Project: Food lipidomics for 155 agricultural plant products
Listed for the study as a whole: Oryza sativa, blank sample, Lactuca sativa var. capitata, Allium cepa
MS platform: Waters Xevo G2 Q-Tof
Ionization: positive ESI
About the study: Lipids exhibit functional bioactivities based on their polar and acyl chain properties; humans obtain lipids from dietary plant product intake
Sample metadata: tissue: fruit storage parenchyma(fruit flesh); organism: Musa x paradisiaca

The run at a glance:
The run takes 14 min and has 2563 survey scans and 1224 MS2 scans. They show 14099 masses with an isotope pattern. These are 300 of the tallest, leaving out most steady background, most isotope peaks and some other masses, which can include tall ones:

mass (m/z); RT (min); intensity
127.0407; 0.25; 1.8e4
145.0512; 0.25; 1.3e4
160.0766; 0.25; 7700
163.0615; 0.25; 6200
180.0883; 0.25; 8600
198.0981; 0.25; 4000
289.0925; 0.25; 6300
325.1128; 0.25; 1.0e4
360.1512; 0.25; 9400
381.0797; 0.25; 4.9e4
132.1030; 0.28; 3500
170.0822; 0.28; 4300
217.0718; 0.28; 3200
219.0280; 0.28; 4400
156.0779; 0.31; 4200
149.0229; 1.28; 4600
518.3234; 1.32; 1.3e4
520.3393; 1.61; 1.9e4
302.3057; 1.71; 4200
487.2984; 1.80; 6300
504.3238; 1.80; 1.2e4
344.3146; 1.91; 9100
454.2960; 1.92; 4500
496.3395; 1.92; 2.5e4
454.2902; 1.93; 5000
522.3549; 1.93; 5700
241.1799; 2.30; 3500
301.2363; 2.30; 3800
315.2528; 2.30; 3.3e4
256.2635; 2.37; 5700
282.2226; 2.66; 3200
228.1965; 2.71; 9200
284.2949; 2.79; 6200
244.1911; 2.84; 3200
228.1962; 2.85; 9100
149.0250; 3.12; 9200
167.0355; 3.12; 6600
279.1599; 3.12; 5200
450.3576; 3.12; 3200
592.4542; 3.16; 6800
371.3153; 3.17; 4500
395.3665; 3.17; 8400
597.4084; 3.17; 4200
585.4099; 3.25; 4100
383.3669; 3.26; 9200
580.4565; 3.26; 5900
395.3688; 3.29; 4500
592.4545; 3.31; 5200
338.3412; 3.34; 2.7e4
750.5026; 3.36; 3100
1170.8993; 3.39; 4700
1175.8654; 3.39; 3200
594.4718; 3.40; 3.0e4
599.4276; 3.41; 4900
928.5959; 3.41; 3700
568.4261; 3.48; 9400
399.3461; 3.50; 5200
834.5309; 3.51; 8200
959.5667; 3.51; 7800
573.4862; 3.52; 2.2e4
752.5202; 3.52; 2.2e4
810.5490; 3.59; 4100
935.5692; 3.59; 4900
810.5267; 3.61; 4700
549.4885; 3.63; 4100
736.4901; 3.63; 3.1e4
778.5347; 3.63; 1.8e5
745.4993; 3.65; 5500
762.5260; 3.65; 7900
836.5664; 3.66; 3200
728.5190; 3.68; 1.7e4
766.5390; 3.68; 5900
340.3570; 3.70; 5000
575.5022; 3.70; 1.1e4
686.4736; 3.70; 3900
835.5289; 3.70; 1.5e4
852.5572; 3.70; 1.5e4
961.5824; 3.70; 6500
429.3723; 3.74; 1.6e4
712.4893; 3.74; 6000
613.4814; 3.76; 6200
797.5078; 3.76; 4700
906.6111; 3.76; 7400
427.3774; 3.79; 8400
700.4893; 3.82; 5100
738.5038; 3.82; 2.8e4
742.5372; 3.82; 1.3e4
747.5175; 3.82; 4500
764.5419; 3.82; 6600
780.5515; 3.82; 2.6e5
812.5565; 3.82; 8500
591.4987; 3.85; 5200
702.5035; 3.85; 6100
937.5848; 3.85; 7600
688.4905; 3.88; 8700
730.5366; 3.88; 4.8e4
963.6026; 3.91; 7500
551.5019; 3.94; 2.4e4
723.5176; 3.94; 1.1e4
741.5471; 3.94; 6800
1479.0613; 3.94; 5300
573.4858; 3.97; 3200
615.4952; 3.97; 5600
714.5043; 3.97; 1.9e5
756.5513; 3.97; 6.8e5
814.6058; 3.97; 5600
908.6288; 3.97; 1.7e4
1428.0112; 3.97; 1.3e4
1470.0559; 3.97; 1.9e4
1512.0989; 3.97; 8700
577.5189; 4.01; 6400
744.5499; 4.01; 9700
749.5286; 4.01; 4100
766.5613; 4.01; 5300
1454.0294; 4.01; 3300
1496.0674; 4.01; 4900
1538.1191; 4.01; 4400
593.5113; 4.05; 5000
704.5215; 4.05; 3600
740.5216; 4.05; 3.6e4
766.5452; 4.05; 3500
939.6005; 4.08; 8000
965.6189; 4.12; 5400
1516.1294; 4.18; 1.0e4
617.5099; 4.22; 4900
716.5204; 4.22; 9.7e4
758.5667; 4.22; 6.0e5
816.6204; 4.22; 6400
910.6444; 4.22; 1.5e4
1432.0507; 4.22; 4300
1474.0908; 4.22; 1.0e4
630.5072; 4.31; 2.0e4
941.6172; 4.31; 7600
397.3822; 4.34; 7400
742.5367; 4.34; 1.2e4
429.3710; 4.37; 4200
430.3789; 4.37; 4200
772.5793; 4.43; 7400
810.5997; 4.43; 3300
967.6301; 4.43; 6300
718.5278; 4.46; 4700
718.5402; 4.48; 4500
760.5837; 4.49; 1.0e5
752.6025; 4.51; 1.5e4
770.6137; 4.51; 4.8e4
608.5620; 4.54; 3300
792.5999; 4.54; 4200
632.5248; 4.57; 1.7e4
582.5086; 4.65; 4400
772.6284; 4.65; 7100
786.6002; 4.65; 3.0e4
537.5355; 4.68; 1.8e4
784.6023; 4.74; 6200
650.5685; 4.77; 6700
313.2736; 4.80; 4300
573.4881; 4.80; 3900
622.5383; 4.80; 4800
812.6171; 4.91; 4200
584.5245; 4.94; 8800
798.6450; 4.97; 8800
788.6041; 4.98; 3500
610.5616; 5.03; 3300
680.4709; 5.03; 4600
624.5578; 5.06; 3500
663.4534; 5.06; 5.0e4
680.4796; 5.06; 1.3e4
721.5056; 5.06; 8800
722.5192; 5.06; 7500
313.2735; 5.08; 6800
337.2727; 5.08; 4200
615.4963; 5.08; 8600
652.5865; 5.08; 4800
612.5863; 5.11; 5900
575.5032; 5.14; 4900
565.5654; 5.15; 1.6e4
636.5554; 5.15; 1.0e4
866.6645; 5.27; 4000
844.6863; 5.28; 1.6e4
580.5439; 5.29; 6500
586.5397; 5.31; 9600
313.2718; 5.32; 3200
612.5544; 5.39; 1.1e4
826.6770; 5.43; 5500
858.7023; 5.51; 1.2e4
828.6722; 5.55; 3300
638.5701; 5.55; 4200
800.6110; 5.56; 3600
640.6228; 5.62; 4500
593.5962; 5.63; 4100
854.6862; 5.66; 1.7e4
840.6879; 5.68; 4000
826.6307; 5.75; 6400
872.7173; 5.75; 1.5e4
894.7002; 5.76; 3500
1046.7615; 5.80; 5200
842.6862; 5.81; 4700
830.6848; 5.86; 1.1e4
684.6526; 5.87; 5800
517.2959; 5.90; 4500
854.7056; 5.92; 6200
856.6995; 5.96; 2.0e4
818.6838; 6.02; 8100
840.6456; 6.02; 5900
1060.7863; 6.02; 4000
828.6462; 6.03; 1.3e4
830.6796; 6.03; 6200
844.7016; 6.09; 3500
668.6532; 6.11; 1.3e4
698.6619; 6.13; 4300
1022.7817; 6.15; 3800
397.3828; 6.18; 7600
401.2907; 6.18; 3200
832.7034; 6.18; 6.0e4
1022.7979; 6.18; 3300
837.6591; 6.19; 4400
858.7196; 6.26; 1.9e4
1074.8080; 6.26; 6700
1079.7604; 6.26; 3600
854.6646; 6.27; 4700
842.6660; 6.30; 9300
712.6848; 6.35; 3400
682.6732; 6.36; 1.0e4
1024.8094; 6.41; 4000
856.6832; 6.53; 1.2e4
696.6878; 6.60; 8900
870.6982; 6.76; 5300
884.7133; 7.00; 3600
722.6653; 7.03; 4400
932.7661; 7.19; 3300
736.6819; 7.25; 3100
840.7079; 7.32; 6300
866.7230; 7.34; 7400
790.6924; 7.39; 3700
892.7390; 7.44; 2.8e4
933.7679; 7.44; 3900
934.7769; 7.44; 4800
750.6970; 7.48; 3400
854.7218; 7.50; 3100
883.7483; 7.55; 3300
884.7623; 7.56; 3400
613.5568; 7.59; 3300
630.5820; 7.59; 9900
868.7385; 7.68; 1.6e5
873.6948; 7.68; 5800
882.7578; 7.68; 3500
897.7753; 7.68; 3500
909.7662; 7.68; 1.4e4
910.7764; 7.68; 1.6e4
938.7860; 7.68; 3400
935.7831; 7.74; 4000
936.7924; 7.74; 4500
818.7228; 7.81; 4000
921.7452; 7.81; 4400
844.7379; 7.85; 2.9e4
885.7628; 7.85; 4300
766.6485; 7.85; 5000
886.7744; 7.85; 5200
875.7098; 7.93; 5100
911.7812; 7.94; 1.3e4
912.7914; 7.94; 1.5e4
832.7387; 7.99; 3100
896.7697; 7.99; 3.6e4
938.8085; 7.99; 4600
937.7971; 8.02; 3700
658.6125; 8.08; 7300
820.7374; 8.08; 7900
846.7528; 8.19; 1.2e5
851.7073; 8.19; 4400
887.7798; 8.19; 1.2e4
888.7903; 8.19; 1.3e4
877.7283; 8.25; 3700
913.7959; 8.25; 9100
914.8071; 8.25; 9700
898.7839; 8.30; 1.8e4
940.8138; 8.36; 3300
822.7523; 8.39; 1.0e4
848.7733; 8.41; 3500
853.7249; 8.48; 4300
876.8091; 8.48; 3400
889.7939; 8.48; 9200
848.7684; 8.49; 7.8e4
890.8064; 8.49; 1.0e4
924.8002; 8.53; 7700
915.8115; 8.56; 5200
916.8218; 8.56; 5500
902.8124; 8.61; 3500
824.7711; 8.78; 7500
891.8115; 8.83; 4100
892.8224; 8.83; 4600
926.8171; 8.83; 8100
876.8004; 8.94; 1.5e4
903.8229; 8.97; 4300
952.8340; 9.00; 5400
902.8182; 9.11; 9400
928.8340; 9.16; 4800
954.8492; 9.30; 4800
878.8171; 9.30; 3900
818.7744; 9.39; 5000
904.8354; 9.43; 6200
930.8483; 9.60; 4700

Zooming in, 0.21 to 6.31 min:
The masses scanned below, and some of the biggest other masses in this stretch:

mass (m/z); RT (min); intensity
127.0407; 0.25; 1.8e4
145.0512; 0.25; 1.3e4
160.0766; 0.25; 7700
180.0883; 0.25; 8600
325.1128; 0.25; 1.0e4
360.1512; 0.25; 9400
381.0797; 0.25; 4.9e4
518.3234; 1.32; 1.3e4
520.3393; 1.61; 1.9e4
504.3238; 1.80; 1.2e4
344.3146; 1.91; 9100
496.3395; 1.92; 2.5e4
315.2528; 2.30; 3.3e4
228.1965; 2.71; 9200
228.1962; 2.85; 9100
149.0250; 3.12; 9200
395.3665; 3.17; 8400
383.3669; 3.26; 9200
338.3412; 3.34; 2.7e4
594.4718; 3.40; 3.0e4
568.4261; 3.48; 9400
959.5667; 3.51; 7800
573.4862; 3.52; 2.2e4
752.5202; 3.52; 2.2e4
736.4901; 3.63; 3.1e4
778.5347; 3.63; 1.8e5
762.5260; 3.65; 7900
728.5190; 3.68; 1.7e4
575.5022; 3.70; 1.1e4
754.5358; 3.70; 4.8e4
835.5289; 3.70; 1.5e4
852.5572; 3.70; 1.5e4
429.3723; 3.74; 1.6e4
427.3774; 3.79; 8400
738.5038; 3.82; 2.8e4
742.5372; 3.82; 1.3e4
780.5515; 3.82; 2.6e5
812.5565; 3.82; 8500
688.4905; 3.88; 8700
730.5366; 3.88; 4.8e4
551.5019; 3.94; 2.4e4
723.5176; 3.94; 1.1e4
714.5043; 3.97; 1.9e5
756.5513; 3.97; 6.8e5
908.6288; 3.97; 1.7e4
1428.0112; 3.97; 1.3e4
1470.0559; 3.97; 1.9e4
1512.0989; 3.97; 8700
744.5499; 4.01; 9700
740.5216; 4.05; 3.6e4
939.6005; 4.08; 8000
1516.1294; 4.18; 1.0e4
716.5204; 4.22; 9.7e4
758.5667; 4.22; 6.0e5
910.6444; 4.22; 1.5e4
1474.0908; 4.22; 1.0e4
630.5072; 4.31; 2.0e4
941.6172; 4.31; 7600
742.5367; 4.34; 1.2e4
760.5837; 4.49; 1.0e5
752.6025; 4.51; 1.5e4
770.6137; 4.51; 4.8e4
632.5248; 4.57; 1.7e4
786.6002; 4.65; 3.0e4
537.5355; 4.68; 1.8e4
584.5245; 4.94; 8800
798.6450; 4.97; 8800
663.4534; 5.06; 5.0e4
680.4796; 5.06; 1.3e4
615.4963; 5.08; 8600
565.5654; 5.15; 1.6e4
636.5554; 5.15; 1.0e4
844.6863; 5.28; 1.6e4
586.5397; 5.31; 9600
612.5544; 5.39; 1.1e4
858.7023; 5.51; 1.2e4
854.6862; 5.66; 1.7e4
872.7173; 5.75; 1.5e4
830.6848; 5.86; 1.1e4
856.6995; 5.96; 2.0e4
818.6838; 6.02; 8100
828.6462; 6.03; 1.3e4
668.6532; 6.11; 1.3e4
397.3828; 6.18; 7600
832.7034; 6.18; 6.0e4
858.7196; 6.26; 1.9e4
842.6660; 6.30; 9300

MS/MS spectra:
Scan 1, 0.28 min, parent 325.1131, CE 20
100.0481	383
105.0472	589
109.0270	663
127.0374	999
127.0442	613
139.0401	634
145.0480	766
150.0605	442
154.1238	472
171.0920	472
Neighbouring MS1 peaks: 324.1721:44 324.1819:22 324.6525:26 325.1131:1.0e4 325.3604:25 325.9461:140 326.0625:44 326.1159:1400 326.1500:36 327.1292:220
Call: Ion formula C12H21O10+; adduct and structure open. This scan alone may not settle the call. Some main peaks are unassigned, so the spectrum may be mixed.

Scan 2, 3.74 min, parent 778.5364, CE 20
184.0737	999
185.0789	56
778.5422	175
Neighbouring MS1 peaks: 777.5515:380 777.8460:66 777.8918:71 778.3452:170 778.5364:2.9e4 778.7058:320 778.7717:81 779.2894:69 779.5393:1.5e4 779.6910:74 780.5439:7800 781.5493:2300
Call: Level 3: PC 36:6 | C44H76NO8P | [M+H]+. Only the total of carbons and double bonds is known.
Peak assignments: 184.0737 C5H15NO4P+; 778.5422 C44H77NO8P+ precursor

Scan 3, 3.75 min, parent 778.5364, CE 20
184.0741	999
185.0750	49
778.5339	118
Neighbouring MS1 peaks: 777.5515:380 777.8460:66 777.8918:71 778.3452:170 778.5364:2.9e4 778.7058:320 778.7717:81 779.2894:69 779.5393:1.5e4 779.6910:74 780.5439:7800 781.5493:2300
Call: Ion C44H77NO8P+, likely [M+H]+ of C44H76NO8P; structure open. Likely class: Glycerophospholipids.
Peak assignments: 184.0741 C5H15NO4P+; 778.5339 C44H77NO8P+ precursor

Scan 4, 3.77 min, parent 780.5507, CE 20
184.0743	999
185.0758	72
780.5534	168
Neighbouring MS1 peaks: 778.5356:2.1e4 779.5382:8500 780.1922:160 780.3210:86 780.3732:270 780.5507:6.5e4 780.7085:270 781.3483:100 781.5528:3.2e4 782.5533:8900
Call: Ion C44H79NO8P+, likely [M+H]+ of C44H78NO8P; structure open. Likely class: Glycerophospholipids.
Peak assignments: 184.0743 C5H15NO4P+; 780.5534 C44H79NO8P+ precursor

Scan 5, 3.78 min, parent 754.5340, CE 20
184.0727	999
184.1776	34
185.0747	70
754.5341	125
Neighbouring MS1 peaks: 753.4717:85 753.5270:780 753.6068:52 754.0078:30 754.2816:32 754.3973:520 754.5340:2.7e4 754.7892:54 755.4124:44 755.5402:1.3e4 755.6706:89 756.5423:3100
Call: Level 3: PC 34:4 | C42H76NO8P | [M+H]+.
Peak assignments: 184.0727 C5H15NO4P+; 754.5341 C42H77NO8P+ precursor

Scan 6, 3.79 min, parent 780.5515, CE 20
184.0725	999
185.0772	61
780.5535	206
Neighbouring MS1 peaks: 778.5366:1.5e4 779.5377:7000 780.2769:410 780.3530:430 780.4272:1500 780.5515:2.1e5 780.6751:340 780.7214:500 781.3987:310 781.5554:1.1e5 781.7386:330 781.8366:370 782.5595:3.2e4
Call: Ion C44H79NO8P+, likely [M+H]+ of C44H78NO8P; structure open. Likely class: Glycerophospholipids.
Peak assignments: 184.0725 C5H15NO4P+; 780.5535 C44H79NO8P+ precursor

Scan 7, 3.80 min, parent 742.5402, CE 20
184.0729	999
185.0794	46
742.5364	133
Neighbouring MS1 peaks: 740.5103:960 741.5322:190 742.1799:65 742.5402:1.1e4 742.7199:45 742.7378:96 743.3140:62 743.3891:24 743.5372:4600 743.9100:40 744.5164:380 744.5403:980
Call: Ion formula C41H77NO8P+; adduct and structure open. Likely class: Glycerophospholipids.
Peak assignments: 184.0729 C5H15NO4P+; 742.5364 C41H77NO8P+ precursor

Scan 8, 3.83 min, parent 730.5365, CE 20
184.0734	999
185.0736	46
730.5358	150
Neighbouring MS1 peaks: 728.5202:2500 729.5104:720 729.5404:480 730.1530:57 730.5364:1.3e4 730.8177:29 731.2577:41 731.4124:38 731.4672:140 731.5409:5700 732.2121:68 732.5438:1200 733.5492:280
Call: Fragments are those of a phosphatidylcholine. Mass fits PC 32:2, C40H76NO8P, as [M+H]+. Only the total of carbons and double bonds is known.
Peak assignments: 184.0734 C5H15NO4P+; 730.5358 C40H77NO8P+ precursor

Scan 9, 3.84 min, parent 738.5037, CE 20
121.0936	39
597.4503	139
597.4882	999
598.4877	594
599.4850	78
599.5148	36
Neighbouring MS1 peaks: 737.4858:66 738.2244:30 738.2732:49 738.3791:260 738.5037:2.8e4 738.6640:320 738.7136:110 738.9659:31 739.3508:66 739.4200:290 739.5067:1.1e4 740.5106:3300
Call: PE 36:5, C41H72NO8P, [M+H]+; phosphatidylethanolamine by its class-specific fragments. Sum composition; the individual chains are not resolved.
Peak assignments: 597.4882 C39H65O4+

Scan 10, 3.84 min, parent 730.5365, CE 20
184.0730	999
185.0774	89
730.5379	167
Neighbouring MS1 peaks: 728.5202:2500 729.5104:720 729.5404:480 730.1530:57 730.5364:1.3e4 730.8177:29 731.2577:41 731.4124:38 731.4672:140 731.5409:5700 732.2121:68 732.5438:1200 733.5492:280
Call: Lipid: PC 32:2 (C40H76NO8P, [M+H]+). Sum composition; the individual chains are not resolved.
Peak assignments: 184.0730 C5H15NO4P+; 730.5379 C40H77NO8P+ precursor

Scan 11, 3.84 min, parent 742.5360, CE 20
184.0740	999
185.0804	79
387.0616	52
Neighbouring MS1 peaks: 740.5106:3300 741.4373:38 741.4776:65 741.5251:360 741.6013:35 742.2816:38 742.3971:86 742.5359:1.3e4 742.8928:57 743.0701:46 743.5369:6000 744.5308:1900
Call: Ion formula C41H77NO8P+; adduct and structure open. Likely class: Glycerophospholipids.
Peak assignments: 184.0740 C5H15NO4P+; 185.0804 C9H13O4+

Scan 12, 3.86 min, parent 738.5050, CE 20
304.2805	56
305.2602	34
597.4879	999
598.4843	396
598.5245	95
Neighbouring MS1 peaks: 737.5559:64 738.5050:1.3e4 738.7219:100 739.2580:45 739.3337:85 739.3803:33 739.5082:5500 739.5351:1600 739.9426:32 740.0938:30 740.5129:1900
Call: Lipid: PE 36:5 (C41H72NO8P, [M+H]+). Sum composition; the individual chains are not resolved.
Peak assignments: 597.4879 C39H65O4+; 598.4843 C38H64NO4+

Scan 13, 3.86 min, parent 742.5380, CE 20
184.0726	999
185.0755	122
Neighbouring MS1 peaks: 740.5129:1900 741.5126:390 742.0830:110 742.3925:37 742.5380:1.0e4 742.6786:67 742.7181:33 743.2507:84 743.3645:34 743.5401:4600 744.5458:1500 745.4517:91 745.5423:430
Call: Ion formula C41H77NO8P+; adduct and structure open. Likely class: Glycerophospholipids.
Peak assignments: 184.0726 C5H15NO4P+

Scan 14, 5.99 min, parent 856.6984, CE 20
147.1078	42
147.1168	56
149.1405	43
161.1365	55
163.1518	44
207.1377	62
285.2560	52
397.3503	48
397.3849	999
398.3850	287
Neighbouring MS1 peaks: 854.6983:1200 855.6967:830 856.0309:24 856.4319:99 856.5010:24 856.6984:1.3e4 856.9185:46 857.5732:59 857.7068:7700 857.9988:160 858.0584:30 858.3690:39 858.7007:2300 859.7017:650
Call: CCCCCC=CCC=CCCCCCCCC(=O)OCC1OC(OC2CCC3(C)C(=CCC4C3CCC3(C)C(C(C)CCC(CC)C(C)C)CCC43)C2)C(O)C(O)C1O or a close isomer (C53H90O7, [M+NH4]+). Likely class: Steroids and steroid derivatives. This scan alone may not settle the call.
Chance of each structure for C53H90O7 [M+NH4]+: 0.40 CCCCCC=CCC=CCCCCCCCC(=O)OCC1OC(OC2CCC3(C)C(=CCC4C3CCC3(C)C(C(C)CCC(CC)C(C)C)CCC43)C2)C(O)C(O)C1O; 0.05 CCCCCCCCCC=CCCCCCCCC(=O)OCC1OC(OC2CCC3(C)C(=CCC4C3CCC3(C)C(C(C)C=CC(C)C(C)C)CCC43)C2)C(O)C(O)C1O; 0.03 CCCCCC=CCC=CCCCCCCCC(=O)OC1C(O)C(CO)OC(OC2CCC3(C)C(=CCC4C3CCC3(C)C(C(C)CCC(CC)C(C)C)CCC43)C2)C1O; 0.03 CCCCCCC=CCC=CCCCCCCCC(=O)OCC1OC(OC2CCC3(C)C(=CCC4C3CCC3(C)C(C(C)CCC(C)C(C)C)CCC43)C2)C(O)C(O)C1O; 0.49 other
Peak assignments: 147.1168 C11H15+; 207.1377 C13H19O2+; 397.3849 C29H49+

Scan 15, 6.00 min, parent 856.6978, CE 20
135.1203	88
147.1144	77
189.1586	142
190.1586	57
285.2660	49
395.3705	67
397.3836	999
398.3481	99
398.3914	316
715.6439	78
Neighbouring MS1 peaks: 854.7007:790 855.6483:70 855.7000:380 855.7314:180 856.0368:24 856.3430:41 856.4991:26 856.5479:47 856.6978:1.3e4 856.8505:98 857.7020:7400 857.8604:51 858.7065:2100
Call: Ion C53H94NO7+, likely [M+NH4]+ of C53H90O7; structure open. Likely class: Steroids and steroid derivatives.
Chance of each structure for C53H90O7 [M+NH4]+: 0.23 CCCCCC=CCC=CCCCCCCCC(=O)OCC1OC(OC2CCC3(C)C(=CCC4C3CCC3(C)C(C(C)CCC(CC)C(C)C)CCC43)C2)C(O)C(O)C1O; 0.77 other
Peak assignments: 190.1586 C13H20N+; 397.3836 C29H49+; 398.3914 C29H50+•; 715.6439 C43H87O7+

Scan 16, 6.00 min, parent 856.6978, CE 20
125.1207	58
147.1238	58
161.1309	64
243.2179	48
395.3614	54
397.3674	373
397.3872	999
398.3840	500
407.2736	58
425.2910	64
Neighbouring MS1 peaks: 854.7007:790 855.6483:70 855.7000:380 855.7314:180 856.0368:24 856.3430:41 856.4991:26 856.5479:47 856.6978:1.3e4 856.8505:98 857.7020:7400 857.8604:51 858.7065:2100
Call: Ion formula C53H94NO7+; adduct and structure open. This scan alone may not settle the call. Some main peaks are unassigned, so the spectrum may be mixed.

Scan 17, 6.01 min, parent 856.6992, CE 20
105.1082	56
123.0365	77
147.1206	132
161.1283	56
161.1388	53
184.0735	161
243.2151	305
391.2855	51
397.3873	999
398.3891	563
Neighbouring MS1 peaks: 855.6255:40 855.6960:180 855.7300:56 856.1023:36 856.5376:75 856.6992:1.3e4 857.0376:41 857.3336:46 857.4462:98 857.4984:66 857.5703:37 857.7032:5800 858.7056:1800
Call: Ion formula C53H94NO7+; adduct and structure open. This scan alone may not settle the call. Some main peaks are unassigned, so the spectrum may be mixed.

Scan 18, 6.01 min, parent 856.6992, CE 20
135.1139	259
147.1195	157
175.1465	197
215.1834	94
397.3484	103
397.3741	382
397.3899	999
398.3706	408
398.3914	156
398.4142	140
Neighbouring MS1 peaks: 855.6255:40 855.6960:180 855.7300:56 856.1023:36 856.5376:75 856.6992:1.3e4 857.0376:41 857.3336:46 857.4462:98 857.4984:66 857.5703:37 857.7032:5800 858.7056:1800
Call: Ion formula C53H94NO7+; adduct and structure open. This scan alone may not settle the call.

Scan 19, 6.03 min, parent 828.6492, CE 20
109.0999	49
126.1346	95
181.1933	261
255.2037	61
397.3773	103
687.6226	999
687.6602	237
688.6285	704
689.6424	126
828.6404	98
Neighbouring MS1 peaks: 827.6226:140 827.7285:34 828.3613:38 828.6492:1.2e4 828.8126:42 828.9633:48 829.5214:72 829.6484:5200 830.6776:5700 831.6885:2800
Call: Ion formula C47H91NO8P+; adduct and structure open. Likely class: Glycerophospholipids. This scan alone may not settle the call.
Peak assignments: 689.6424 C45H85O4+; 828.6404 C47H91NO8P+ precursor

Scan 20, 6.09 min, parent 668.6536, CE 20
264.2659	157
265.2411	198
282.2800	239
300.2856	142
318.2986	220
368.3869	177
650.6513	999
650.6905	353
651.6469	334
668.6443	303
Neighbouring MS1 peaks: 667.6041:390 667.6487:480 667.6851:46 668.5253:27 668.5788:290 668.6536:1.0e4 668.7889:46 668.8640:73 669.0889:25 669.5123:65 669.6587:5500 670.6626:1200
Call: Ion formula C42H86NO4+; adduct and structure open. This scan alone may not settle the call.

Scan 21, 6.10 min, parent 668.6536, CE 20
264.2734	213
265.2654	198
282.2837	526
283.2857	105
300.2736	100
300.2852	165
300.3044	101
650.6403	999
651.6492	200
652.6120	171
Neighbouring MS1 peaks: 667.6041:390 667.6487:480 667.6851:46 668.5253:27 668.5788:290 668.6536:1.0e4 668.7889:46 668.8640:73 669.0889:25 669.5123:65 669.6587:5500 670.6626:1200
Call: Tentative composition C42H86NO4+.

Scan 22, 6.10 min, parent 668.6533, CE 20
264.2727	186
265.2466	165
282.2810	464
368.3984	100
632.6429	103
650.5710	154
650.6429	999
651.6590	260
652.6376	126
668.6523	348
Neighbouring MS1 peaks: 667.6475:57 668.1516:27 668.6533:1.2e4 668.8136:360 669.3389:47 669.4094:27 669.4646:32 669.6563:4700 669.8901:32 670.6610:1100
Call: Ion formula C42H86NO4+; adduct and structure open. This scan alone may not settle the call.

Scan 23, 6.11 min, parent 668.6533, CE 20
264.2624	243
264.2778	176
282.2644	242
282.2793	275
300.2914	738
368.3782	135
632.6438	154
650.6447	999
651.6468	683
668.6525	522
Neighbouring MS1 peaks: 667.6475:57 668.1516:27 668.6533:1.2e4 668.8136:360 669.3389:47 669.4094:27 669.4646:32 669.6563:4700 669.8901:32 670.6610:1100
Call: Ion formula C42H86NO4+; adduct and structure open. This scan alone may not settle the call.

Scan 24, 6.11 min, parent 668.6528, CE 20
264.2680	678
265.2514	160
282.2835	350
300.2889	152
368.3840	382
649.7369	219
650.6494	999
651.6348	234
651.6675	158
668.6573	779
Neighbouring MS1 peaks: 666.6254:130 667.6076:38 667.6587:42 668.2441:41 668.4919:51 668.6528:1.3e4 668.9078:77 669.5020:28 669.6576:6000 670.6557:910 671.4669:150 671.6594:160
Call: Ion formula C42H86NO4+; adduct and structure open. This scan alone may not settle the call.

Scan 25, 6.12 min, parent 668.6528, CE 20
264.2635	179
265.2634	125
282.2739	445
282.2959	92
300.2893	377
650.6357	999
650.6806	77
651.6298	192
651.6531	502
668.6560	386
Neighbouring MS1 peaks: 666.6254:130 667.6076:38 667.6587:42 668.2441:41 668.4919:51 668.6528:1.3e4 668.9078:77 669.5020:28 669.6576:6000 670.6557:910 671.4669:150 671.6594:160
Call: Ion formula C42H86NO4+; adduct and structure open. This scan alone may not settle the call.

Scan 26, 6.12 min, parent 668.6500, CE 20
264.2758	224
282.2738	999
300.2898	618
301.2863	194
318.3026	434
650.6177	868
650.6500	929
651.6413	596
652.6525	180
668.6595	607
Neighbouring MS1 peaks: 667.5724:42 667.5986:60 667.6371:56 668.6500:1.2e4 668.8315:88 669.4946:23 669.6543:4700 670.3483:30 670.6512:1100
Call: Reads as inorganic or metal-containing ion.

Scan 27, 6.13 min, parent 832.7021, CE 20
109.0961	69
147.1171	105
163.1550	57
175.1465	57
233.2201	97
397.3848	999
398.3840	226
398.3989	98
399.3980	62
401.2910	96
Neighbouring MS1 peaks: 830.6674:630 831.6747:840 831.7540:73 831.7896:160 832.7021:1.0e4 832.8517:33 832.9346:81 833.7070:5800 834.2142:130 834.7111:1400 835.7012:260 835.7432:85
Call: Likely Sitoindoside I, CCCCCCCCCCCCCCCC(=O)OCC1OC(OC2CCC3(C)C(=CCC4C3CCC3(C)C(C(C)CCC(CC)C(C)C)CCC43)C2)C(O)C(O)C1O or a close isomer (C51H90O7, [M+NH4]+). Likely class: Steroids and steroid derivatives.
Chance of each structure for C51H90O7 [M+NH4]+: 0.45 Sitoindoside I, CCCCCCCCCCCCCCCC(=O)OCC1OC(OC2CCC3(C)C(=CCC4C3CCC3(C)C(C(C)CCC(CC)C(C)C)CCC43)C2)C(O)C(O)C1O; 0.07 CCCCCCCCCCCCCCCC(=O)OCC1OC(O)C(O)C(OC2CCC3(C)C(=CCC4C3CCC3(C)C(C(C)CCC(CC)C(C)C)CCC43)C2)C1O; 0.03 CCCCCCCCCCCCCCCC(=O)OC1C(OC2CCC3(C)C(=CCC4C3CCC3(C)C(C(C)CCC(CC)C(C)C)CCC43)C2)OC(CO)C(O)C1O; 0.45 other
Peak assignments: 147.1171 C11H15+; 397.3848 C29H49+; 398.3989 C25H52NO2+; 399.3980 C29H51+; 401.2910 C22H41O6+

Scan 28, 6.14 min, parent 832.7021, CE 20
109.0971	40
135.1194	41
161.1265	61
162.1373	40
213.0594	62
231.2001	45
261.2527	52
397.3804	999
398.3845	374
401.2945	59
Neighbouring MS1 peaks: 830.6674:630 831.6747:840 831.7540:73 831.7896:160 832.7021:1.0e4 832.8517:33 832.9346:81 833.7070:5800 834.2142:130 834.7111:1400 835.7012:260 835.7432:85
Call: Ion formula C51H94NO7+; adduct and structure open. This scan alone may not settle the call.

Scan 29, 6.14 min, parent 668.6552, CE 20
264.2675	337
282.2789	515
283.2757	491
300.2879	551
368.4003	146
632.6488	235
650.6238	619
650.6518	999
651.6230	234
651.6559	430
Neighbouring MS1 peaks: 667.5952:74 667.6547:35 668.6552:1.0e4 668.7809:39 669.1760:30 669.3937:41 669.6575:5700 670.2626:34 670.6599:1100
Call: Ion formula C42H86NO4+; adduct and structure open. This scan alone may not settle the call.

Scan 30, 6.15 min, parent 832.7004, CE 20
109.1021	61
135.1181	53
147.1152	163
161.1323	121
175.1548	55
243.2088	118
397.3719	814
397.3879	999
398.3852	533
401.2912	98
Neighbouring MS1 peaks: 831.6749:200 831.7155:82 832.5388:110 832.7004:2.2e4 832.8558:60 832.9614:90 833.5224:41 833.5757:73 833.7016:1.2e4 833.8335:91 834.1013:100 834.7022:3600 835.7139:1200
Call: Ion formula C51H94NO7+; adduct and structure open. This scan alone may not settle the call.

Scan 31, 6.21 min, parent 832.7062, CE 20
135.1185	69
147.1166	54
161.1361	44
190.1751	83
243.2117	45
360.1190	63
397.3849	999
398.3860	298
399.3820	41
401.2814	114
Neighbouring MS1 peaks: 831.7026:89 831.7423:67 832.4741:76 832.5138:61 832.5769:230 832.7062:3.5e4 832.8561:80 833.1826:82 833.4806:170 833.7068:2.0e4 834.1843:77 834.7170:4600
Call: Likely Sitoindoside I, CCCCCCCCCCCCCCCC(=O)OCC1OC(OC2CCC3(C)C(=CCC4C3CCC3(C)C(C(C)CCC(CC)C(C)C)CCC43)C2)C(O)C(O)C1O or a close isomer (C51H90O7, [M+NH4]+). Likely class: Steroids and steroid derivatives. This scan alone may not settle the call.
Peak assignments: 147.1166 C11H15+; 243.2117 C18H27+; 397.3849 C29H49+; 399.3820 C25H51O3+

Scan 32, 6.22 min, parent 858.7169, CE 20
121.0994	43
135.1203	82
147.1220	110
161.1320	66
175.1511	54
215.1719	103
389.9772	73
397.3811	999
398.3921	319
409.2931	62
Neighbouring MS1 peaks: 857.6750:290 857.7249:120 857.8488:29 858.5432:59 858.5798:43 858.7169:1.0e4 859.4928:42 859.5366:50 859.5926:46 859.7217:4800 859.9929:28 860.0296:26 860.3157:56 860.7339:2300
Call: Likely Sitoindoside II, CCCCCCCCC=CCCCCCCCC(=O)OCC1OC(OC2CCC3(C)C(=CCC4C3CCC3(C)C(C(C)CCC(CC)C(C)C)CCC43)C2)C(O)C(O)C1O or a close isomer (C53H92O7, [M+NH4]+). Likely class: Steroids and steroid derivatives.
Chance of each structure for C53H92O7 [M+NH4]+: 0.20 Sitoindoside II, CCCCCCCCC=CCCCCCCCC(=O)OCC1OC(OC2CCC3(C)C(=CCC4C3CCC3(C)C(C(C)CCC(CC)C(C)C)CCC43)C2)C(O)C(O)C1O; 0.05 CCCCCCCCCC=CCCCCCCCC(=O)OCC1OC(OC2CCC3(C)C(=CCC4C3CCC3(C)C(C(C)CCC(C)C(C)C)CCC43)C2)C(O)C(O)C1O; 0.75 other
Peak assignments: 161.1320 C12H17+; 397.3811 C29H49+; 398.3921 C29H50+•; 409.2931 C24H41O5+

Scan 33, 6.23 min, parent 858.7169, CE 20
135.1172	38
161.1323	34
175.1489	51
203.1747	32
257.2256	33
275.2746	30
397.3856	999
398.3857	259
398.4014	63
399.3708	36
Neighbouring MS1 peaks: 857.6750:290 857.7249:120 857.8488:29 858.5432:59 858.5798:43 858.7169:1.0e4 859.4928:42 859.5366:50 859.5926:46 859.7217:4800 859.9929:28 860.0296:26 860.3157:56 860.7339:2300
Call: Ion formula C53H96NO7+; adduct and structure open. This scan alone may not settle the call.

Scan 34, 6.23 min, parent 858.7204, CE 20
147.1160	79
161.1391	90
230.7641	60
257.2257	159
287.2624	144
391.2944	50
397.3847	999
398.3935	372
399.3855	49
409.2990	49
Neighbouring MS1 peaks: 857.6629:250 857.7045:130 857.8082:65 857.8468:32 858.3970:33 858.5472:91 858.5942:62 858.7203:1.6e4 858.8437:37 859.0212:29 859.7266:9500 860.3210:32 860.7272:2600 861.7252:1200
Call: Tentative composition C53H96NO7+. This scan alone may not settle the call.
Chance of each structure for C53H92O7 [M+NH4]+: 0.28 Sitoindoside II, CCCCCCCCC=CCCCCCCCC(=O)OCC1OC(OC2CCC3(C)C(=CCC4C3CCC3(C)C(C(C)CCC(CC)C(C)C)CCC43)C2)C(O)C(O)C1O; 0.72 other
Peak assignments: 147.1160 C11H15+; 257.2257 C19H29+; 397.3847 C29H49+

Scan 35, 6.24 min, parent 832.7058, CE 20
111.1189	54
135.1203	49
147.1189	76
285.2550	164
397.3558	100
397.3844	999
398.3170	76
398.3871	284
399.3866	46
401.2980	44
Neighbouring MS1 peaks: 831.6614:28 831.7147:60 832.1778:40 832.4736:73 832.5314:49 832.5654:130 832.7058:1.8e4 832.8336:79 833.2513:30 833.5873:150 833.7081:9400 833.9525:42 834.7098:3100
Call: Likely Sitoindoside I, CCCCCCCCCCCCCCCC(=O)OCC1OC(OC2CCC3(C)C(=CCC4C3CCC3(C)C(C(C)CCC(CC)C(C)C)CCC43)C2)C(O)C(O)C1O or a close isomer (C51H90O7, [M+NH4]+). Likely class: Steroids and steroid derivatives. This scan alone may not settle the call.
Chance of each structure for C51H90O7 [M+NH4]+: 0.37 Sitoindoside I, CCCCCCCCCCCCCCCC(=O)OCC1OC(OC2CCC3(C)C(=CCC4C3CCC3(C)C(C(C)CCC(CC)C(C)C)CCC43)C2)C(O)C(O)C1O; 0.09 CCC(CCC(C)C1CCC2C3CC=C4CC(OC5OC(COC(=O)CCCCCCCCCCCCC(C)C)C(O)C(O)C5O)CCC4(C)C3CCC12C)C(C)C; 0.07 CCCCCCCCCCCCCCCC(=O)OC1C(OC2CCC3(C)C(=CCC4C3CCC3(C)C(C(C)CCC(CC)C(C)C)CCC43)C2)OC(CO)C(O)C1O; 0.05 CCCCCCCCCCCCCCCC(=O)OC1C(CO)OC(OC2CCC3(C)C(=CCC4C3CCC3(C)C(C(C)CCC(CC)C(C)C)CCC43)C2)C(O)C1O; 0.42 other
Peak assignments: 397.3844 C29H49+

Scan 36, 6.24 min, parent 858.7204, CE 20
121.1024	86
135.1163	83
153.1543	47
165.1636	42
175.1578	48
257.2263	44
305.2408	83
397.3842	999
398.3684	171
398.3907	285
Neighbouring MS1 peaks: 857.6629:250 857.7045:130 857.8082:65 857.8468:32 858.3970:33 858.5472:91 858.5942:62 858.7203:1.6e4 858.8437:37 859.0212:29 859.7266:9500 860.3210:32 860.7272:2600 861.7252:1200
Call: Ion C53H96NO7+, likely [M+NH4]+ of C53H92O7; structure open. Likely class: Steroids and steroid derivatives.
Peak assignments: 135.1163 C10H15+; 165.1636 C12H21+; 257.2263 C19H29+; 397.3842 C29H49+; 398.3907 C29H50+•

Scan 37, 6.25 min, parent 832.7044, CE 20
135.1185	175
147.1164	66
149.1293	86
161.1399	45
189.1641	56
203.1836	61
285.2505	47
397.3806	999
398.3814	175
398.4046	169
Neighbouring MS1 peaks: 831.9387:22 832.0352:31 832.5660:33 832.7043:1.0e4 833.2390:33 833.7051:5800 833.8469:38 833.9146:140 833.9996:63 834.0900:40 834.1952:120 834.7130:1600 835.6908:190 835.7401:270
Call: Tentative composition C51H94NO7+. This scan alone may not settle the call.

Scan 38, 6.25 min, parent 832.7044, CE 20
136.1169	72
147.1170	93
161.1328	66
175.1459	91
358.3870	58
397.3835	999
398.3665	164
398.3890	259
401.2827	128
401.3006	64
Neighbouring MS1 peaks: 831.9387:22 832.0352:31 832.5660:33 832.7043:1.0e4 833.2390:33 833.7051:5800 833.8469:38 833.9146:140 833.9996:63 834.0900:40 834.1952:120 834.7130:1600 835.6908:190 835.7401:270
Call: Likely Sitoindoside I, CCCCCCCCCCCCCCCC(=O)OCC1OC(OC2CCC3(C)C(=CCC4C3CCC3(C)C(C(C)CCC(CC)C(C)C)CCC43)C2)C(O)C(O)C1O or a close isomer (C51H90O7, [M+NH4]+). Likely class: Steroids and steroid derivatives.
Chance of each structure for C51H90O7 [M+NH4]+: 0.45 Sitoindoside I, CCCCCCCCCCCCCCCC(=O)OCC1OC(OC2CCC3(C)C(=CCC4C3CCC3(C)C(C(C)CCC(CC)C(C)C)CCC43)C2)C(O)C(O)C1O; 0.55 other
Peak assignments: 147.1170 C11H15+; 161.1328 C12H17+; 397.3835 C29H49+; 401.2827 C29H37O+

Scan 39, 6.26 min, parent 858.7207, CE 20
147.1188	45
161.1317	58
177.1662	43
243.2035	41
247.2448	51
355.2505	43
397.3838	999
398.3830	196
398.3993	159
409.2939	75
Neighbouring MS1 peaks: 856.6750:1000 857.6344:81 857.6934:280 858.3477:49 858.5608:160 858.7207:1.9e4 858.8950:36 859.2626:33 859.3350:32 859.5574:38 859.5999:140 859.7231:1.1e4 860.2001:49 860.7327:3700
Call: Tentatively Sitoindoside II, CCCCCCCCC=CCCCCCCCC(=O)OCC1OC(OC2CCC3(C)C(=CCC4C3CCC3(C)C(C(C)CCC(CC)C(C)C)CCC43)C2)C(O)C(O)C1O or a related isomer (C53H92O7, [M+NH4]+). Likely class: Steroids and steroid derivatives.
Peak assignments: 161.1317 C12H17+; 397.3838 C29H49+; 398.3993 C25H52NO2+; 409.2939 C24H41O5+

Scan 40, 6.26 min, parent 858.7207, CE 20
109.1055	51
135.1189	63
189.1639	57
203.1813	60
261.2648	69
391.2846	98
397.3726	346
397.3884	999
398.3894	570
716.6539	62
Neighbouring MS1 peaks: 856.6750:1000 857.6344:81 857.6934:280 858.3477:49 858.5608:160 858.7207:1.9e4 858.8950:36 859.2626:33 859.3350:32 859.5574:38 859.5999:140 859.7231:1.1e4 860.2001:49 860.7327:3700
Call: Ion formula C53H96NO7+; adduct and structure open. This scan alone may not settle the call.

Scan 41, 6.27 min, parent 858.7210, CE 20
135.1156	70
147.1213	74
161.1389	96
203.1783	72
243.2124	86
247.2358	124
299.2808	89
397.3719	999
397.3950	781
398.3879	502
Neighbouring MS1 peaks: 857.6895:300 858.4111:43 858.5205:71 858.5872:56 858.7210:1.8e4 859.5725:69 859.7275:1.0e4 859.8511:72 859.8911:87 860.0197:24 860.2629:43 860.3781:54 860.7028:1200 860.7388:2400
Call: Tentative composition C53H96NO7+. This scan alone may not settle the call.

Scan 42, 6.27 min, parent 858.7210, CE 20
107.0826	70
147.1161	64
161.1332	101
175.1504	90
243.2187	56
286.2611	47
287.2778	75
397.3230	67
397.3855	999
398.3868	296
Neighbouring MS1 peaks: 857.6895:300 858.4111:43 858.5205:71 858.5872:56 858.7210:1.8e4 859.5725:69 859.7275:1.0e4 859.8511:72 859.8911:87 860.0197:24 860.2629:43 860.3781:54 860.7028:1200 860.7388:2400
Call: Ion formula C53H96NO7+; adduct and structure open. This scan alone may not settle the call.

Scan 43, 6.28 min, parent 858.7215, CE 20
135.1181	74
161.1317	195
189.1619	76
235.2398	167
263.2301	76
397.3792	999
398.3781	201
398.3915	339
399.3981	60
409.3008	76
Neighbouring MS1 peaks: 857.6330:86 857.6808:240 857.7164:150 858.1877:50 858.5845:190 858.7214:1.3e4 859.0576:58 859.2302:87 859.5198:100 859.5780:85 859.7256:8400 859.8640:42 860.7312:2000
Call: Ion formula C53H96NO7+; adduct and structure open. This scan alone may not settle the call.

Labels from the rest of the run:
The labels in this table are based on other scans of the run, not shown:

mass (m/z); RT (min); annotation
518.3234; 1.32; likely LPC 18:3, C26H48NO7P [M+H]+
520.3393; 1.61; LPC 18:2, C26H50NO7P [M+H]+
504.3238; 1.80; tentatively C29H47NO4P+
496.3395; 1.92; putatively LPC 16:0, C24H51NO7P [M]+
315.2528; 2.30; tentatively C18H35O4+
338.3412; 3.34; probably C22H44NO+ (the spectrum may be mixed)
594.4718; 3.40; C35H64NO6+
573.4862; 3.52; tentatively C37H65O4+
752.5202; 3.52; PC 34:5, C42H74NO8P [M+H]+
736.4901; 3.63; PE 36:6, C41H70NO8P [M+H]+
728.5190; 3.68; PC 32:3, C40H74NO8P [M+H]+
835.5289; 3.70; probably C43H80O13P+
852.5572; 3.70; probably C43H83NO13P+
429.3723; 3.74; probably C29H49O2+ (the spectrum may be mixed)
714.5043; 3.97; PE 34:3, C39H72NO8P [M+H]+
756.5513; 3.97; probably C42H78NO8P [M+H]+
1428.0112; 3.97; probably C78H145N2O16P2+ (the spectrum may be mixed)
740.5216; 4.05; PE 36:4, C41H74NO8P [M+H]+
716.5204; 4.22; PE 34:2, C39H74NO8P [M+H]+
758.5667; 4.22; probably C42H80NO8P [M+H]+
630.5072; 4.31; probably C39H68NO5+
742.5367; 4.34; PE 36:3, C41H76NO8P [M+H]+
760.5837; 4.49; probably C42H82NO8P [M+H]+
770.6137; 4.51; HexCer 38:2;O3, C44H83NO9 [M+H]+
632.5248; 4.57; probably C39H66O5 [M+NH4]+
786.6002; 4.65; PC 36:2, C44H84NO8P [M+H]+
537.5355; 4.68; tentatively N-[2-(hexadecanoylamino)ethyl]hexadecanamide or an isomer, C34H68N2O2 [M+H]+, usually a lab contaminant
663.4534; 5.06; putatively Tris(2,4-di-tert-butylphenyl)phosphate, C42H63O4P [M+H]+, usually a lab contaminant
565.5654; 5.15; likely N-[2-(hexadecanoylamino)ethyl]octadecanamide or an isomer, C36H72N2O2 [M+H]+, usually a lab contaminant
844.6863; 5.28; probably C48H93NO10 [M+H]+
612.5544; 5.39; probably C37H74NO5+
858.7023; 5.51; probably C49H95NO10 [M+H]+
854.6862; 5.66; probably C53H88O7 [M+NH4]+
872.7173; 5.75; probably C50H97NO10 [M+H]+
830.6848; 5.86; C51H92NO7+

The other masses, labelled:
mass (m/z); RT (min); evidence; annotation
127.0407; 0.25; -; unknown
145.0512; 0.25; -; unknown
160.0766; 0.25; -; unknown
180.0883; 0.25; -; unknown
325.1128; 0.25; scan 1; probably C12H21O10+ (the spectrum may be mixed)
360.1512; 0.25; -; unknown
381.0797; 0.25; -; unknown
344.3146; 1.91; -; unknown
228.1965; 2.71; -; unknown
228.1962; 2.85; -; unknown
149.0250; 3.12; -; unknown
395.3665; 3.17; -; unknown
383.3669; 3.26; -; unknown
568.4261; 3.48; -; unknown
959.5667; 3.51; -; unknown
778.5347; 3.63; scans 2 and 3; PC 36:6, C44H76NO8P [M+H]+
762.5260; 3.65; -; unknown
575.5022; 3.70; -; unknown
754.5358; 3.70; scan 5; PC 34:4, C42H76NO8P [M+H]+
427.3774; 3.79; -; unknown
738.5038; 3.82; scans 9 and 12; PE 36:5, C41H72NO8P [M+H]+
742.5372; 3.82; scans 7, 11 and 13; C41H77NO8P+
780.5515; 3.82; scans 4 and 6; probably C44H78NO8P [M+H]+
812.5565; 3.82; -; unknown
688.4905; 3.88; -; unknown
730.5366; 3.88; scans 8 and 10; PC 32:2, C40H76NO8P [M+H]+
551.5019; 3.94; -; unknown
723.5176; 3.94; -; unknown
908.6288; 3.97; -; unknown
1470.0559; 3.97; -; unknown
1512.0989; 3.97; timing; probably [2M+H]+ of the molecule that gives 756.5513 (C42H78NO8P)
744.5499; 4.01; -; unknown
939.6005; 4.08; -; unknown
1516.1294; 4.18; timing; probably [2M+H]+ of the molecule that gives 758.5667 (C42H80NO8P)
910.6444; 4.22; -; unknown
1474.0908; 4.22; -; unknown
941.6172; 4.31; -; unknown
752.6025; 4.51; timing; probably [M+H-H2O]+ of the molecule that gives 770.6137 (HexCer 38:2;O3)
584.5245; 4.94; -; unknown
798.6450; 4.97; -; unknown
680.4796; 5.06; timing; probably [M+NH4]+ of the molecule that gives 663.4534 (putatively Tris(2,4-di-tert-butylphenyl)phosphate), usually a lab contaminant
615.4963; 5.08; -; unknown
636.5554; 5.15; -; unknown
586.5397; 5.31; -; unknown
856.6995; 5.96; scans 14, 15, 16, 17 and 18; likely CCCCCC=CCC=CCCCCCCCC(=O)OCC1OC(OC2CCC3(C)C(=CCC4C3CCC3(C)C(C(C)CCC(CC)C(C)C)CCC43)C2)C(O)C(O)C1O or an isomer, C53H90O7 [M+NH4]+
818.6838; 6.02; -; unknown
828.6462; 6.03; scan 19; probably C47H91NO8P+
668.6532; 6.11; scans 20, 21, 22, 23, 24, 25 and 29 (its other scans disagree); probably C42H86NO4+
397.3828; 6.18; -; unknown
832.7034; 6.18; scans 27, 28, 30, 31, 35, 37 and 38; likely Sitoindoside I or an isomer, C51H90O7 [M+NH4]+
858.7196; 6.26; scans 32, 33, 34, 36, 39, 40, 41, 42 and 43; likely Sitoindoside II or an isomer, C53H92O7 [M+NH4]+
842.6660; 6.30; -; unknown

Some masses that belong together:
- At 3.97 min, 2 masses probably come from one molecule, C42H78NO8P: 756.5513 [M+H]+ and 1512.0989 [2M+H]+.
- At 4.22 min, 2 masses probably come from one molecule, C42H80NO8P: 758.5667 [M+H]+ and 1516.1294 [2M+H]+.
- At 4.51 min, 2 masses probably come from one molecule, HexCer 38:2;O3 (C44H83NO9): 770.6137 [M+H]+ and 752.6025 [M+H-H2O]+.
- At 5.06 min, 2 masses probably come from one molecule, putatively Tris(2,4-di-tert-butylphenyl)phosphate (C42H63O4P), usually a lab contaminant: 663.4534 [M+H]+ and 680.4796 [M+NH4]+.